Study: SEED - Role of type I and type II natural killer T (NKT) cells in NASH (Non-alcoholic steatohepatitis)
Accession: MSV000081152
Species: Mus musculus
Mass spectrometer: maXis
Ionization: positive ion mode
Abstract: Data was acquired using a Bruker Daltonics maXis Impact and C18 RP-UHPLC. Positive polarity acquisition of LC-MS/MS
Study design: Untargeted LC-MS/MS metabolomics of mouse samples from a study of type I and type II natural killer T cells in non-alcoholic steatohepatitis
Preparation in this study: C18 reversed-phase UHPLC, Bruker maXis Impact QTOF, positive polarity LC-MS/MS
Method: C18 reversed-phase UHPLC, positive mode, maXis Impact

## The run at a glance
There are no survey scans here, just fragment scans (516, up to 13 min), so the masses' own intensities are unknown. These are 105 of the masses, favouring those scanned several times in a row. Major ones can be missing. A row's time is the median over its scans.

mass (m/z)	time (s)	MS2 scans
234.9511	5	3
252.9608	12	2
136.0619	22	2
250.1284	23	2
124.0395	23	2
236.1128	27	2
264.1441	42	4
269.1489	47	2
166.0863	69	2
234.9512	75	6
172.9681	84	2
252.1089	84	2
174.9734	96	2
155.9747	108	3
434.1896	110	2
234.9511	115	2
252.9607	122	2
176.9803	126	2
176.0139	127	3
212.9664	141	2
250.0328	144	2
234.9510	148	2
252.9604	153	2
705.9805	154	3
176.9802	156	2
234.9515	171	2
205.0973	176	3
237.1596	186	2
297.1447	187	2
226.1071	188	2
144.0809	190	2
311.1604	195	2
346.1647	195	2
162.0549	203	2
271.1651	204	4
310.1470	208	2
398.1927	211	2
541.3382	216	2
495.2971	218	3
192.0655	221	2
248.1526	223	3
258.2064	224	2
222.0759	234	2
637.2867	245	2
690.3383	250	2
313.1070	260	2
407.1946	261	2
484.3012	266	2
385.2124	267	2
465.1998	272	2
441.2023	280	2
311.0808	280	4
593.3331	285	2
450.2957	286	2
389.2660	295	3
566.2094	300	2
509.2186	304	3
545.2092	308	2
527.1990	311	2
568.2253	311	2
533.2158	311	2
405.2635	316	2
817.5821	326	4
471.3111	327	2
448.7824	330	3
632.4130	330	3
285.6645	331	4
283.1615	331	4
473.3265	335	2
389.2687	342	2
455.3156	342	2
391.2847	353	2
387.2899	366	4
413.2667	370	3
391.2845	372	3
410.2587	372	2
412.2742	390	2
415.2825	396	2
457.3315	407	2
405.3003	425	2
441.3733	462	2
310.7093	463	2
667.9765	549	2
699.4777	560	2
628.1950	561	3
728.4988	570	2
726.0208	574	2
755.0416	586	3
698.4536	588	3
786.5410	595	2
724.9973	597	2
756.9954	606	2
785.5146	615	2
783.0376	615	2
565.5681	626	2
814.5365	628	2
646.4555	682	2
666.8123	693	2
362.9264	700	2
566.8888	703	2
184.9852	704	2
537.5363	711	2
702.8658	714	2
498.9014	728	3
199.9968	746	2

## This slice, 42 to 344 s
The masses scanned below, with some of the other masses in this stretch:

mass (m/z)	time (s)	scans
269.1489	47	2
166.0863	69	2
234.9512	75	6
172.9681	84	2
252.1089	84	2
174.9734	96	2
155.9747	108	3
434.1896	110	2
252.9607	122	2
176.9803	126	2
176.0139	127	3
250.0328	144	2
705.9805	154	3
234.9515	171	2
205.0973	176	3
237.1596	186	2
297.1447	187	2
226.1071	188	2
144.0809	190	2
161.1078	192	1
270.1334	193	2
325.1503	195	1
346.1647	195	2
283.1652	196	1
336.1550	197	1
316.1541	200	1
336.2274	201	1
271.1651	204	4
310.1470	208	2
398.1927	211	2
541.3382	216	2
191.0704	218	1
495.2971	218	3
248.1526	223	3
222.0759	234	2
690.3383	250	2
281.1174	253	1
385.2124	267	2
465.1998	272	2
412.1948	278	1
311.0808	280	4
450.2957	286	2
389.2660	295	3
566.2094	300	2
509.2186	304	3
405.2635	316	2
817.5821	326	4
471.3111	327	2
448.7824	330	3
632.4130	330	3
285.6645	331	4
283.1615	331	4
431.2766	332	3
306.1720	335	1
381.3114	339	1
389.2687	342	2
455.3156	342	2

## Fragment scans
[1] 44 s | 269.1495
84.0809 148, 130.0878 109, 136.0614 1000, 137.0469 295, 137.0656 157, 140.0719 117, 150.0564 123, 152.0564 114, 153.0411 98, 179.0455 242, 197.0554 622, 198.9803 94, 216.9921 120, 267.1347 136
Tentative composition C13H21N2O4+. This spectrum alone may not be enough to confirm it.

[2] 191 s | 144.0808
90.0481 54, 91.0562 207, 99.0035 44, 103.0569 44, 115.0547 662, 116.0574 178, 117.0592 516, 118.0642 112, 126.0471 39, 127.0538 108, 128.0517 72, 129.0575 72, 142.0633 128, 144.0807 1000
Ion formula C10H10N+; adduct and structure open. This scan alone may not settle the call.

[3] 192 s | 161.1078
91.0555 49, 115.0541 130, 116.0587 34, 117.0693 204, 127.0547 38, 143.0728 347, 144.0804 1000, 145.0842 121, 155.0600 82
Assigned ions: 144.0804 C10H10N+, 117.0693 C9H9+, 115.0541 C9H7+. [M+H]+ of C10H12N2, probably Tryptamine, NCCc1c[nH]c2ccccc12.
Possible structures for C10H12N2 [M+H]+ (probability): Tryptamine, NCCc1c[nH]c2ccccc12: 0.83 | something else: 0.17

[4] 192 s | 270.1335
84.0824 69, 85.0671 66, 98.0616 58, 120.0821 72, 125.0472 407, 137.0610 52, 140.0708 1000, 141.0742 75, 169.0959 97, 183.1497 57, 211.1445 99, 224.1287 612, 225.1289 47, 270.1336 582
Formula candidates: C13H20NO5+, score 0.90. The first would be C13H19NO5 as [M+H]+. Assuming C13H20NO5+: fragments: 224.1287 C12H18NO3+, 140.0708 C7H10NO2+. Mass differences fit CH2O2 to 224.1287.

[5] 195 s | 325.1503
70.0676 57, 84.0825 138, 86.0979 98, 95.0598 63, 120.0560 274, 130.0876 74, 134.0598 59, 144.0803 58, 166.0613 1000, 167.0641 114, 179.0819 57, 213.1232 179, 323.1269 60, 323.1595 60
Fragments: 213.1232 C10H17N2O3+, 166.0613 C7H8N3O2+, 120.0560 C6H6N3+. Tentative composition C14H21N4O5+.

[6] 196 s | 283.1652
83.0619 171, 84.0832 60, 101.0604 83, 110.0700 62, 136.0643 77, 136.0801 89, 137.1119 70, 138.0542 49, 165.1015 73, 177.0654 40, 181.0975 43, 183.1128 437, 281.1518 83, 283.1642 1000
Ion C14H23N2O4+, likely [M+H]+ of C14H22N2O4; structure open. This scan alone may not settle the call.

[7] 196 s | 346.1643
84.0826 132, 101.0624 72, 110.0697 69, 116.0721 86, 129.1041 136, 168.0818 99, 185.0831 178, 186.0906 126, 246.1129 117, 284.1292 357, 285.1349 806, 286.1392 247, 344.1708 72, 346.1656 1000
Not annotated.

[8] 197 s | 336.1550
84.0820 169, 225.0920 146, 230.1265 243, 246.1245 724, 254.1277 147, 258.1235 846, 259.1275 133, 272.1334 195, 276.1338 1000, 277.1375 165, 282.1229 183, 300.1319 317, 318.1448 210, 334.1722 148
Fragments: 318.1448 C16H20N3O4+, 282.1229 C16H16N3O2+, 276.1338 C14H18N3O3+, 258.1235 C14H16N3O2+, 246.1245 C13H16N3O2+, 225.0920 C15H13O2+. Ion C16H22N3O5+, likely [M+H]+ of C16H21N3O5; structure open.

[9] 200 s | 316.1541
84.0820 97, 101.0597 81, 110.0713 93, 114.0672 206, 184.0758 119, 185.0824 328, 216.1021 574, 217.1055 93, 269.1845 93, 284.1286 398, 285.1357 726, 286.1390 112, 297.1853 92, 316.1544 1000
Formula candidates: C18H22NO4+, score 0.69. Assuming C18H22NO4+: fragment formulas: 284.1286 C17H18NO3+, 216.1021 C13H14NO2+, 184.0758 C12H10NO+, 101.0597 C5H9O2+. Mass differences fit CH4O to 284.1286.

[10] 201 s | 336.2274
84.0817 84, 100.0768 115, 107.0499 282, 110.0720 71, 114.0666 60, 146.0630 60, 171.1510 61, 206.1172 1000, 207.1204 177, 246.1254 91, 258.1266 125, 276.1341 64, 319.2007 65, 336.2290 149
Ion C18H30N3O3+, likely [M+H]+ of C18H29N3O3; structure open. This scan alone may not settle the call.
Possible structures for C18H29N3O3 [M+H]+ (probability): CC(=O)NCCCCNCCCNC(=O)CCc1ccc(O)cc1 (in silico): 0.16 | something else: 0.84

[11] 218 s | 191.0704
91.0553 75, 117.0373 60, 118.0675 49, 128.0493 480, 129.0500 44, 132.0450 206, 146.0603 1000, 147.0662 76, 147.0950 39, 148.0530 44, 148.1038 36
Tentative composition C11H11O3+. This ion alone may not settle the call. Much of the strong signal is not assigned to this ion.

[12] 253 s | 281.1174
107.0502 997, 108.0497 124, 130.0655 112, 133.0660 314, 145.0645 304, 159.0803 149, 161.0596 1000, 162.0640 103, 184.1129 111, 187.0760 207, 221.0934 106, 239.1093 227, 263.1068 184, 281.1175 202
Tentative composition C18H17O3+. This spectrum alone may not be enough to confirm it.

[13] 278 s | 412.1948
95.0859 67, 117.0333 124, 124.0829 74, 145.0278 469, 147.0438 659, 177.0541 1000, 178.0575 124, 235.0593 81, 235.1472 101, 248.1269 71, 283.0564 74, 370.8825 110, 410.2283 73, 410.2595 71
Tentatively COc1cc(C=CC(=O)NCCCCNC(=O)C=Cc2ccc(O)cc2)ccc1O (C23H26N2O5, [M+H]+). What was isolated is the M+1 isotope of that ion.

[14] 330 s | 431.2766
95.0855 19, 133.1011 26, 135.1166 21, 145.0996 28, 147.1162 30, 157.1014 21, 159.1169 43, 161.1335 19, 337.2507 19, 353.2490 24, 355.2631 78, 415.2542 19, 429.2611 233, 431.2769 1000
Peaks explained: 355.2631 C24H35O2+, 353.2490 C24H33O2+, 159.1169 C12H15+, 147.1162 C11H15+, 135.1166 C10H15+, 133.1011 C10H13+. Ion formula C24H40NaO5+; adduct and structure open.

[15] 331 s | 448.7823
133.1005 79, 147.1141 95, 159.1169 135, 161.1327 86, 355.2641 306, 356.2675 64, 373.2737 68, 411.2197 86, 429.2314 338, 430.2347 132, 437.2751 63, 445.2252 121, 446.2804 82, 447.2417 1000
Fragments with one fitting formula: 161.1327 C12H17+, 159.1169 C12H15+.

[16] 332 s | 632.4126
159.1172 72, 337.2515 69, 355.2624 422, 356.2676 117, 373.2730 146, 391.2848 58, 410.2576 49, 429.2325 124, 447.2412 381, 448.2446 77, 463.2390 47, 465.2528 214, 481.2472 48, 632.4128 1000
Fragments with one fitting formula: 159.1172 C12H15+.

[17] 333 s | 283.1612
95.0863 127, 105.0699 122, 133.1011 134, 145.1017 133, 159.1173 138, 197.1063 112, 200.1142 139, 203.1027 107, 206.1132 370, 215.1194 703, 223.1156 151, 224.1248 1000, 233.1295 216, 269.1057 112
Unassigned.

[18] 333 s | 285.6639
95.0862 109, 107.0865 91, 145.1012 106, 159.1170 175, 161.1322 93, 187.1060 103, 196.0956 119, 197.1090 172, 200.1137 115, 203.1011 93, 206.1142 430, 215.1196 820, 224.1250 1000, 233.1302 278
No annotation.

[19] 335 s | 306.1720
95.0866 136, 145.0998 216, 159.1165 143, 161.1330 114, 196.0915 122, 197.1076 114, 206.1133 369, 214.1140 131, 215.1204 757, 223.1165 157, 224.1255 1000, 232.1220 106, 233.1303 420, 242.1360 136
Fragments with one fitting formula: 161.1330 C12H17+, 159.1165 C12H15+.

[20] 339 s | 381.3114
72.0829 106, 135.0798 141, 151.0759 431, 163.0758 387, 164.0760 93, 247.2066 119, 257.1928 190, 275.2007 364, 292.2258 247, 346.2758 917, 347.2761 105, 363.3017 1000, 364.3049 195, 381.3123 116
Fragment formulas: 363.3017 C22H39N2O2+, 163.0758 C10H11O2+, 151.0759 C9H11O2+. Tentative composition C22H41N2O3+.

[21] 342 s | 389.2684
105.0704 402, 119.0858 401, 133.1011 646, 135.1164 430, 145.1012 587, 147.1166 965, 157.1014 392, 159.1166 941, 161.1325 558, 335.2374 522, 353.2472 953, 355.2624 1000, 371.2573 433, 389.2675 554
Fragment formulas: 353.2472 C24H33O2+, 161.1325 C12H17+, 159.1166 C12H15+, 147.1166 C11H15+, 145.1012 C11H13+, 133.1011 C10H13+. Ion formula C24H37O4+; adduct and structure open.

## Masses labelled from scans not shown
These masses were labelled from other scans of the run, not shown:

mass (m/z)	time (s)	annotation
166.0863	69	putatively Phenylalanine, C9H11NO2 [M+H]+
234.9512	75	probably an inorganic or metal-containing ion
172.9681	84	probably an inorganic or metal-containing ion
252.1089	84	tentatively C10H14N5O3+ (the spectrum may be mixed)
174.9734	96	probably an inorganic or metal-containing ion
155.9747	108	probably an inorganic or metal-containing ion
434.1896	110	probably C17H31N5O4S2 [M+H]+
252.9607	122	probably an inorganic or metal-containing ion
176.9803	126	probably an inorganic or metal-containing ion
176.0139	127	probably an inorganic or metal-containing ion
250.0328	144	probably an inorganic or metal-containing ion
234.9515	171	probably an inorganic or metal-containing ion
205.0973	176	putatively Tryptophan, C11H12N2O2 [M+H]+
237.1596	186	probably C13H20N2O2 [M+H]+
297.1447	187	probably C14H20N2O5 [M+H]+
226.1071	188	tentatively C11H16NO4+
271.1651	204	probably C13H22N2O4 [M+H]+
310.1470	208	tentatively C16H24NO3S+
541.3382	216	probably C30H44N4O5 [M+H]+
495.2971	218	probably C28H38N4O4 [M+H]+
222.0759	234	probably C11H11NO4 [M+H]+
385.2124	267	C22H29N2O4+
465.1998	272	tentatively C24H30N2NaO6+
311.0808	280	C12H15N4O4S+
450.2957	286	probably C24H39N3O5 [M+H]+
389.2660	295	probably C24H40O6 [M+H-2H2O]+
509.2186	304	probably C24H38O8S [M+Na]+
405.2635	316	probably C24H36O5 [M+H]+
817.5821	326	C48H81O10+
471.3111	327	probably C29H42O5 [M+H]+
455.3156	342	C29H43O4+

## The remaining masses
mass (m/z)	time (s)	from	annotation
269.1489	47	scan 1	tentatively C13H21N2O4+
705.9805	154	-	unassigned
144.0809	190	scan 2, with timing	probably [M+H-NH3]+ of the molecule that gives 161.1078 (likely Tryptamine)
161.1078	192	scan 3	likely Tryptamine, C10H12N2 [M+H]+
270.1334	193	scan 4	unassigned
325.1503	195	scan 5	tentatively C14H21N4O5+
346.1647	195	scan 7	unassigned
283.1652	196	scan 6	probably C14H22N2O4 [M+H]+
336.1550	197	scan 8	probably C16H21N3O5 [M+H]+
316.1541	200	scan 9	unassigned
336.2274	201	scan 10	probably C18H29N3O3 [M+H]+
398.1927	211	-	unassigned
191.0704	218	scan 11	tentatively C11H11O3+ (the spectrum may be mixed)
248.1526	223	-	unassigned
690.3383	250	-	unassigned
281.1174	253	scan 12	tentatively C18H17O3+
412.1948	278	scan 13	perhaps an isotope peak of C23H27N2O5+
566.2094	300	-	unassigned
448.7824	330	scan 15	unassigned
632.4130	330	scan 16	unassigned
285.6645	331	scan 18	unassigned
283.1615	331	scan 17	unassigned
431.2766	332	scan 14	probably C24H40NaO5+
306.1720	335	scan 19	unassigned
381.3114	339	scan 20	tentatively C22H41N2O3+
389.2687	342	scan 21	C24H37O4+

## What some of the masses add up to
- At 192 s, 2 masses probably come from one molecule, likely Tryptamine (C10H12N2): 161.1078 [M+H]+ and 144.0809 [M+H-NH3]+.